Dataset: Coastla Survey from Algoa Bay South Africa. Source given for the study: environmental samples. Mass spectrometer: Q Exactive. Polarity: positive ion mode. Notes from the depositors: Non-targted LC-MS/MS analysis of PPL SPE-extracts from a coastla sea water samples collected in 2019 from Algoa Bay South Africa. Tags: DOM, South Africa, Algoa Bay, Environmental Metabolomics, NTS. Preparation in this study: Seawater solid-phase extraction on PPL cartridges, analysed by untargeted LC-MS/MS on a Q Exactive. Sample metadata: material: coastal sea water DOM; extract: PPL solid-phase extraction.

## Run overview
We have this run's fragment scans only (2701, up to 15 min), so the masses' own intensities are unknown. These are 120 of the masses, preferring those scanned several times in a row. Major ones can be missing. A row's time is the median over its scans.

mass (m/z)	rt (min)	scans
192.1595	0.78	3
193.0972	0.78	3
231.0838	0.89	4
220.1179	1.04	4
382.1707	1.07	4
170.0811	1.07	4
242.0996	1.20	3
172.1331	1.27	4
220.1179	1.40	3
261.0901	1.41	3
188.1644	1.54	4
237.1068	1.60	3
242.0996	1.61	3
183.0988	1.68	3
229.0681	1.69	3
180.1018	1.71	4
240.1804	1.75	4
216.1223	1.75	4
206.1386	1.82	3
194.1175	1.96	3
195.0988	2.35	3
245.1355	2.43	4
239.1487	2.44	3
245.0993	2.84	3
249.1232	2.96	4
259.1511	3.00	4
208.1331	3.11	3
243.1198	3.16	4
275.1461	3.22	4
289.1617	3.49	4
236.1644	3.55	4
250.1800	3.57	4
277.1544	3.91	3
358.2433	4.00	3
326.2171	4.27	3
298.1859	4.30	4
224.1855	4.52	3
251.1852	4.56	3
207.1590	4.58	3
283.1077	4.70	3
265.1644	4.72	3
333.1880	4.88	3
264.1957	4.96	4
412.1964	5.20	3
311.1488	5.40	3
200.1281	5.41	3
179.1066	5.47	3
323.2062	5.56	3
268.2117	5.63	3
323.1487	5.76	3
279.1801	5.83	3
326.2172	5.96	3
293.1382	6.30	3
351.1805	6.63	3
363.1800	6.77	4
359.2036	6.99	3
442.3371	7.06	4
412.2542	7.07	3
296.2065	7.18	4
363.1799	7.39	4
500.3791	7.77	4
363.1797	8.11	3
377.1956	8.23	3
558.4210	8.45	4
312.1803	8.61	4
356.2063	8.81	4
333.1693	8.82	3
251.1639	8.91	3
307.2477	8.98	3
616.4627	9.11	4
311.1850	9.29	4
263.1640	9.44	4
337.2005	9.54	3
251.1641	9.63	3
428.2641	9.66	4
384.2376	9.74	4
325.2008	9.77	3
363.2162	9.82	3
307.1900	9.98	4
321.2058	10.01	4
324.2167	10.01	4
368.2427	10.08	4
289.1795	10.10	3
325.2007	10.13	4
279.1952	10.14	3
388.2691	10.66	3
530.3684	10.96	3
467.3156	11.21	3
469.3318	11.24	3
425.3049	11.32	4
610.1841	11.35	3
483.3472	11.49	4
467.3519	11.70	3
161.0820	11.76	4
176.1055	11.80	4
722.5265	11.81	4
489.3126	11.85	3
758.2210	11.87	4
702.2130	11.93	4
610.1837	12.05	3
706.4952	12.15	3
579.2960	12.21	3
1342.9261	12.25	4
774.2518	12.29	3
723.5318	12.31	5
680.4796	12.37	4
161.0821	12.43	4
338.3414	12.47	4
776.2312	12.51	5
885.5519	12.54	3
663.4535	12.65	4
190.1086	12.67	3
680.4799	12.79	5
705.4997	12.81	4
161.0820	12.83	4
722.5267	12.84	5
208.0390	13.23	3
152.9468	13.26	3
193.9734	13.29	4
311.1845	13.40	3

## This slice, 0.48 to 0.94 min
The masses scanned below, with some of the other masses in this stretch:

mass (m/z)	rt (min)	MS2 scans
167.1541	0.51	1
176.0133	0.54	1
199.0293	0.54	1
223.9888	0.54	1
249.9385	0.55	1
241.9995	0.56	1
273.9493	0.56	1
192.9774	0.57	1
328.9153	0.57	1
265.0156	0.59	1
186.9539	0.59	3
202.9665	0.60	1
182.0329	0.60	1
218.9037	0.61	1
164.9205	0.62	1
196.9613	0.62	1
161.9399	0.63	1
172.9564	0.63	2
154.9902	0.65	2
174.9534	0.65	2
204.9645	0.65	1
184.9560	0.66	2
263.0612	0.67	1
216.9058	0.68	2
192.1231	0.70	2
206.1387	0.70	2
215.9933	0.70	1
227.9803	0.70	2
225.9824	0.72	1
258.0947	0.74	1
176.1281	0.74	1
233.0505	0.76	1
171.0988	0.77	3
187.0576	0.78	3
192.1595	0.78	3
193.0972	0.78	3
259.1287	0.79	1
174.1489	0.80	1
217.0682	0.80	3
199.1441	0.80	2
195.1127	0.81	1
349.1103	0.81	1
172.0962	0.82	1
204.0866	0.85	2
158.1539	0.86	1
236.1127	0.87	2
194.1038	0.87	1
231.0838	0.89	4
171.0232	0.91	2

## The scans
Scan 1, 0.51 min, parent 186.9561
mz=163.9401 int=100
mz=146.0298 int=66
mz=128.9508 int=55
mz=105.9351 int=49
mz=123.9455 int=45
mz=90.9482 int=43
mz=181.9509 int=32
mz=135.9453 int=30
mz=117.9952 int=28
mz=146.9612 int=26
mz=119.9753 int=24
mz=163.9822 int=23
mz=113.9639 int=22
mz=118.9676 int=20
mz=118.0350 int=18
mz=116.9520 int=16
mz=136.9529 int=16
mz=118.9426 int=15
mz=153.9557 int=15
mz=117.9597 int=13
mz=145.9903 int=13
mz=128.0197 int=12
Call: Reads as inorganic or metal-containing ion. (p = 0.80)

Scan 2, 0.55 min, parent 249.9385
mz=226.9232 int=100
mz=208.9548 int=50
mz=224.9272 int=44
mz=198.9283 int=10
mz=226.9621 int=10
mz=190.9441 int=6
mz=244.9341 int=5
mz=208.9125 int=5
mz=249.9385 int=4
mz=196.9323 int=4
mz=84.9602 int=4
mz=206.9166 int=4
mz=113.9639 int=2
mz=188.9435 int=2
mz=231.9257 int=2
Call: Reads as inorganic or metal-containing ion. (p = 0.80)

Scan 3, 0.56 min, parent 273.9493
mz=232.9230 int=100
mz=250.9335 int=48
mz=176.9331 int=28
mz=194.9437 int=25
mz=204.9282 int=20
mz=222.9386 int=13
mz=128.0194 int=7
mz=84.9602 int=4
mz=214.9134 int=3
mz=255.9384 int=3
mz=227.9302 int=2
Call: Reads as inorganic or metal-containing ion. (p = 0.80)

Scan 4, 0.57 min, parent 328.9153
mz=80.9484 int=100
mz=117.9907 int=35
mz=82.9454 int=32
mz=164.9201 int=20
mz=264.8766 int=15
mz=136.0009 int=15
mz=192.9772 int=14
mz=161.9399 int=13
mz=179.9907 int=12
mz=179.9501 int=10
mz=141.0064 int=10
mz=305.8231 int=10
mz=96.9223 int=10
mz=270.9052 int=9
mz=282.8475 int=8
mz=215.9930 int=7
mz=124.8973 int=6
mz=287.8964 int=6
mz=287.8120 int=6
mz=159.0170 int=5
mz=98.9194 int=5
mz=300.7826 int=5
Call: Reads as inorganic or metal-containing ion. (p = 0.65)

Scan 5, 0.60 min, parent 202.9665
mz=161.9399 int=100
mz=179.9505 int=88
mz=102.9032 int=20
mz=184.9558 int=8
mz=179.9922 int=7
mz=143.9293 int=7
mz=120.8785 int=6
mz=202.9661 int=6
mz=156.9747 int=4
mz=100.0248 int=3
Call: Reads as inorganic or metal-containing ion. (p = 0.80)

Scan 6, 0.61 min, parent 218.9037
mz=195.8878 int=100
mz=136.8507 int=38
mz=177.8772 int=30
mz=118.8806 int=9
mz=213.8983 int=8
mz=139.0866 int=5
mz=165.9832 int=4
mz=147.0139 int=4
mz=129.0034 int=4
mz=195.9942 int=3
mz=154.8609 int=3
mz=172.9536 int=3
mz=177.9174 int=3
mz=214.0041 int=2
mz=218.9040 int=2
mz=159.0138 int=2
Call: Reads as inorganic or metal-containing ion. (p = 0.80)

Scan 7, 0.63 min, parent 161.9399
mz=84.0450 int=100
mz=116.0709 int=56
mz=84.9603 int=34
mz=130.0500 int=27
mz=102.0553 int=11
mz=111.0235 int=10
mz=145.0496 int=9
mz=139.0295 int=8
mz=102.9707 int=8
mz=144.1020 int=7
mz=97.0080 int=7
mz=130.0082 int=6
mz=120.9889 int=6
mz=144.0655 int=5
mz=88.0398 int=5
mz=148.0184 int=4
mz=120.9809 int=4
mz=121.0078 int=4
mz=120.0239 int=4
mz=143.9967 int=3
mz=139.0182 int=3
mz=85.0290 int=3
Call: Formula: undetermined. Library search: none.

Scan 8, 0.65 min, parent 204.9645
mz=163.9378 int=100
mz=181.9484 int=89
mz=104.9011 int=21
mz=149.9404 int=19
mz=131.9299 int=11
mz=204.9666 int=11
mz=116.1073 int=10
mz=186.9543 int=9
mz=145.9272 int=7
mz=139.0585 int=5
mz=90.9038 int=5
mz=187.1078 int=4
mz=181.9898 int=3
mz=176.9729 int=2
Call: Reads as inorganic or metal-containing ion. (p = 0.80)

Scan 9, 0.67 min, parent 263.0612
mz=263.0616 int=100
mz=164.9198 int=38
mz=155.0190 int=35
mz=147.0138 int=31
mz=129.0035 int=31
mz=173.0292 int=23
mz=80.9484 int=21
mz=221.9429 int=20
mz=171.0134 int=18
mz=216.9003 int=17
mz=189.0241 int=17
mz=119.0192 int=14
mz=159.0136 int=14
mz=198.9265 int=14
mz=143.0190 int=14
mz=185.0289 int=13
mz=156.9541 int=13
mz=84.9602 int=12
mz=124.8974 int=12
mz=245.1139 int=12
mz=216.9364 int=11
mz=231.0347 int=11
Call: Precursor loses CH4O to 231.0347. Formula: undetermined. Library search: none.

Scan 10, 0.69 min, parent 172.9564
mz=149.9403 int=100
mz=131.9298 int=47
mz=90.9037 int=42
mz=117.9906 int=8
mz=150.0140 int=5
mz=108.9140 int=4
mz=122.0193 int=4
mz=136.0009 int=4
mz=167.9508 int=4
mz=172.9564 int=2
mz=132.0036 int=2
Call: Reads as inorganic or metal-containing ion. (p = 0.80)

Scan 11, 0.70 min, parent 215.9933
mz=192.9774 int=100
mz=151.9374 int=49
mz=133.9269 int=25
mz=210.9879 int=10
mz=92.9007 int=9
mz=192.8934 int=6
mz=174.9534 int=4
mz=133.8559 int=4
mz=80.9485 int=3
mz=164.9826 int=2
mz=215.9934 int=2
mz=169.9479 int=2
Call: Reads as inorganic or metal-containing ion. (p = 0.80)

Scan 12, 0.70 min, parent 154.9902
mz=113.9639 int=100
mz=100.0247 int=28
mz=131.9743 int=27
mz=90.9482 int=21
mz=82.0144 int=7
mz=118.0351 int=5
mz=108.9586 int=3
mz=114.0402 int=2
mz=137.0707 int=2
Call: Likely iron adduct ion: FeC4H7N2O+. (p = 0.89)

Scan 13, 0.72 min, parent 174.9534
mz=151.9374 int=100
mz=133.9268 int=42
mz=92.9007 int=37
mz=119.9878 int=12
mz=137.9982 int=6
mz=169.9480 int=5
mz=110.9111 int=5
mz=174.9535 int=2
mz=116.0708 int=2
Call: Reads as inorganic or metal-containing ion. (p = 0.80)

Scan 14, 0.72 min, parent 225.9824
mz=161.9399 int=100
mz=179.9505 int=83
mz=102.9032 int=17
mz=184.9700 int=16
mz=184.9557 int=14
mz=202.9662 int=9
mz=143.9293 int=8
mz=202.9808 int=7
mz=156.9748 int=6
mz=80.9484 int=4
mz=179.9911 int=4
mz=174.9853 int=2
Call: Reads as inorganic or metal-containing ion. (p = 0.80)

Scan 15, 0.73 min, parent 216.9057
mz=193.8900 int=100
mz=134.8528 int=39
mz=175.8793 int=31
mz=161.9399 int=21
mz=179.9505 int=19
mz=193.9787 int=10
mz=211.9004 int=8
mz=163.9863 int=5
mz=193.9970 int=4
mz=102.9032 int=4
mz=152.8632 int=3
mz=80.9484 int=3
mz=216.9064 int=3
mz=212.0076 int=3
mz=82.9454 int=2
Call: Reads as inorganic or metal-containing ion. (p = 0.80)

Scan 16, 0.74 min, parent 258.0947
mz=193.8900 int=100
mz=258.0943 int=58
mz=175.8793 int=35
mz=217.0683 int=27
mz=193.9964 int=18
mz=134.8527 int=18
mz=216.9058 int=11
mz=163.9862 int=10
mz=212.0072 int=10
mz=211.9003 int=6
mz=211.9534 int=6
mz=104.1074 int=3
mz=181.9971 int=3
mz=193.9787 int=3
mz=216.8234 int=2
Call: The ion is C9H17NNaO6+. This ion alone may not settle the call. Some main peaks are unassigned, so the spectrum may be mixed.

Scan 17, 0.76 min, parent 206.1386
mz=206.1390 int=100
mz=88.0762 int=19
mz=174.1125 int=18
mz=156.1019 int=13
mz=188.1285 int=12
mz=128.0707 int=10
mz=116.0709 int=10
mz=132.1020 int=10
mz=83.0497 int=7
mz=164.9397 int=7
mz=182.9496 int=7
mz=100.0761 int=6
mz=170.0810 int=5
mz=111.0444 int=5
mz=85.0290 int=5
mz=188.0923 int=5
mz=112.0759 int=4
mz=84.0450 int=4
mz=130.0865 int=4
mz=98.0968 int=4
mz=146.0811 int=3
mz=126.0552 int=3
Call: Ion C9H20NO4+, likely [M+H]+ of C9H19NO4; structure open. (p = 0.73).
Peak formulas, by exact mass: m/z 83.0497 C5H7O+ | m/z 84.0450 C4H6NO+ | m/z 85.0290 C4H5O2+ | m/z 88.0762 C4H10NO+ | m/z 98.0968 C6H12N+ | m/z 100.0761 C5H10NO+ | m/z 111.0444 C6H7O2+ | m/z 112.0759 C6H10NO+ | m/z 116.0709 C5H10NO2+ loss of C4H10O2 | m/z 126.0552 C6H8NO2+ | m/z 128.0707 C6H10NO2+ | m/z 130.0865 C6H12NO2+ loss of C3H8O2 | m/z 132.1020 C6H14NO2+ loss of C3H6O2 | m/z 146.0811 C6H12NO3+ loss of C3H8O | m/z 156.1019 C8H14NO2+ | m/z 174.1125 C8H16NO3+ loss of CH4O | m/z 188.1285 C9H18NO3+ loss of H2O | m/z 206.1390 precursor

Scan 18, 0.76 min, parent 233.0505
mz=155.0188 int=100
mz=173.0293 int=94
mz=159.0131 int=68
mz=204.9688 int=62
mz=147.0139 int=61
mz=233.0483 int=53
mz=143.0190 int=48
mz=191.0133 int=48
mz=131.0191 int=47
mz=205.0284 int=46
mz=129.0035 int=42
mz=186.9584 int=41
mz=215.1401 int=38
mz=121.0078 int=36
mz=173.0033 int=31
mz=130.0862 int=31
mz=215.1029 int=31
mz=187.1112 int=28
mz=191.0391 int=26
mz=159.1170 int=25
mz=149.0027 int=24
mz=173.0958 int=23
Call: Precursor loses C2H2O to 191.0391, C2H4O2 to 173.0293. Formula: undetermined. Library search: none.

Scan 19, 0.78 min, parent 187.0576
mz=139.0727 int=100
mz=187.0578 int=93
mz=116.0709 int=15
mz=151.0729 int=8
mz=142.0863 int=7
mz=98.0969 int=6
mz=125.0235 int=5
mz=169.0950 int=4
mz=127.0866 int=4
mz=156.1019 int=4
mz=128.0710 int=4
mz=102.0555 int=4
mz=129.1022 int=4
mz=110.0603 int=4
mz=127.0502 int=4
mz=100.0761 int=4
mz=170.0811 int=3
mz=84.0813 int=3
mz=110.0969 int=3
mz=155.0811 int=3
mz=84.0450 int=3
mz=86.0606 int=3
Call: Tentative composition C6H12NaO5+. The call may need more than this one scan.

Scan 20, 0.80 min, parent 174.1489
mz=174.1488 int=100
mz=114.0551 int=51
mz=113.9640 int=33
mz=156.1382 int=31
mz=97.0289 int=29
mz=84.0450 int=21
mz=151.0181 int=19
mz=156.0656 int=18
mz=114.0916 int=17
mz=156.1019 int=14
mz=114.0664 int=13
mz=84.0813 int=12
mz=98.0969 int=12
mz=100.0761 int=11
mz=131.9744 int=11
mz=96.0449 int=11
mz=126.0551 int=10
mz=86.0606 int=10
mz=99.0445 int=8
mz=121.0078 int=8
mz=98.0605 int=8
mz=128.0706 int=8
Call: Ion C9H20NO2+, likely [M+H]+ of C9H19NO2; structure open.

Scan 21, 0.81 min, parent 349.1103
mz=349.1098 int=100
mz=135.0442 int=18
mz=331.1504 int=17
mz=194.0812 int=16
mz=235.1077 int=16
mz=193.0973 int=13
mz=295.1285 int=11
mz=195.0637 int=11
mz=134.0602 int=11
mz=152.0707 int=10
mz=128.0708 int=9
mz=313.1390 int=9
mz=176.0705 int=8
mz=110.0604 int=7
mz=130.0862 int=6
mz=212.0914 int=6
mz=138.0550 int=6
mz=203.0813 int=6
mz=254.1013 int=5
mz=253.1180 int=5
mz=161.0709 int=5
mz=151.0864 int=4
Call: By mass alone: 152.0707 C8H10NO2+, 151.0864 C8H11N2O+, 138.0550 C7H8NO2+, 130.0862 C6H12NO2+, 128.0708 C6H10NO2+, 110.0604 C6H8NO+. Formula: undetermined. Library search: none.

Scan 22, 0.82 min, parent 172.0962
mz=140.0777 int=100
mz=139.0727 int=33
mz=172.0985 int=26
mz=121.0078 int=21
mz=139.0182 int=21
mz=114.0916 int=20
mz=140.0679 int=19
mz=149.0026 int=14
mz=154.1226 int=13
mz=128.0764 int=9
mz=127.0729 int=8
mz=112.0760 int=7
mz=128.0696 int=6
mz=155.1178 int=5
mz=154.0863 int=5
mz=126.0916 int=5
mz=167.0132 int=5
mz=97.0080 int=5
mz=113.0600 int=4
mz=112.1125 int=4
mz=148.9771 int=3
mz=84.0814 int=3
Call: By mass alone: 154.0863 C8H12NO2+, 126.0916 C7H12NO+, 114.0916 C6H12NO+, 112.0760 C6H10NO+. Formula: undetermined. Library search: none.

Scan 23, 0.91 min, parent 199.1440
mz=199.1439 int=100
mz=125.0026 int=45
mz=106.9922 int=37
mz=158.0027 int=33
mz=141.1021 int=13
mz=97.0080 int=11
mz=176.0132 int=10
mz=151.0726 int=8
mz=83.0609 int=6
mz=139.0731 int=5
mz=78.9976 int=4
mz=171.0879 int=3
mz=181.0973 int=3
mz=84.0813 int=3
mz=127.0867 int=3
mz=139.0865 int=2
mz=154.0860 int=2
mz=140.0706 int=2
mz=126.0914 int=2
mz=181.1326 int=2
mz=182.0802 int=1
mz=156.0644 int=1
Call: Tentative composition C10H19N2O2+. Possibly formed in the source. Some main peaks are unassigned, so the spectrum may be mixed.

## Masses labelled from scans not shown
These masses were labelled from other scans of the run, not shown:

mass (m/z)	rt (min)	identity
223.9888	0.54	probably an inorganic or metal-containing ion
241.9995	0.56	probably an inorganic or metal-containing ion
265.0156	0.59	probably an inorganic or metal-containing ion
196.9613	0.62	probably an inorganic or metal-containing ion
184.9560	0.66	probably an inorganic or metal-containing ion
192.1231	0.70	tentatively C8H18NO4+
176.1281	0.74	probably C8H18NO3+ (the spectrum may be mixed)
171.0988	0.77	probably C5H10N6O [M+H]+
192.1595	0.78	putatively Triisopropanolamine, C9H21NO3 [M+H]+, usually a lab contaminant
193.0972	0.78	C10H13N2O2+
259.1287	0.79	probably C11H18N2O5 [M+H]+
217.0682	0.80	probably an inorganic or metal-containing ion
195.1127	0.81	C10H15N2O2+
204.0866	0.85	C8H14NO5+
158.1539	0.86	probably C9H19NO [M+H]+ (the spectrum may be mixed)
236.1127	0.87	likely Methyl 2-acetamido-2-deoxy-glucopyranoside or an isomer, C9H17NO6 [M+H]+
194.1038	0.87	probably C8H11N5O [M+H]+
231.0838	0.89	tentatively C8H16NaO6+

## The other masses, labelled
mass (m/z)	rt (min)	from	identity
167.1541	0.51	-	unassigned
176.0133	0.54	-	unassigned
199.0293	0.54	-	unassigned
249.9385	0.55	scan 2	probably an inorganic or metal-containing ion
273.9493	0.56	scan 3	probably an inorganic or metal-containing ion
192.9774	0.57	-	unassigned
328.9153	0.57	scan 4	probably an inorganic or metal-containing ion
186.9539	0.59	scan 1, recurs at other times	probably an inorganic or metal-containing ion (perhaps background, or a peak's tail)
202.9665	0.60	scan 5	probably an inorganic or metal-containing ion
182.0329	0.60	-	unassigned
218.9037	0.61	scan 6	probably an inorganic or metal-containing ion
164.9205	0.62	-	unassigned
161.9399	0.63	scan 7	unassigned
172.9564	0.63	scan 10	probably an inorganic or metal-containing ion
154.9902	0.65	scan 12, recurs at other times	probably an iron adduct ion (perhaps background, or a peak's tail)
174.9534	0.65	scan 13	probably an inorganic or metal-containing ion
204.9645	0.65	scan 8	probably an inorganic or metal-containing ion
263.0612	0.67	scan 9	unassigned
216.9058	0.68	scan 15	probably an inorganic or metal-containing ion
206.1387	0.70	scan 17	probably C9H19NO4 [M+H]+
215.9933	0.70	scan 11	probably an inorganic or metal-containing ion
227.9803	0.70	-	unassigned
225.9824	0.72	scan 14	probably an inorganic or metal-containing ion
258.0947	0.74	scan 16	probably C9H17NNaO6+ (the spectrum may be mixed)
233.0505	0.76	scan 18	unassigned
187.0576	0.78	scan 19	tentatively C6H12NaO5+
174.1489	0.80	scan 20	probably C9H19NO2 [M+H]+
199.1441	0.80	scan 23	tentatively C10H19N2O2+ (the spectrum may be mixed)
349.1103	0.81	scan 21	unassigned
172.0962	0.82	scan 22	unassigned
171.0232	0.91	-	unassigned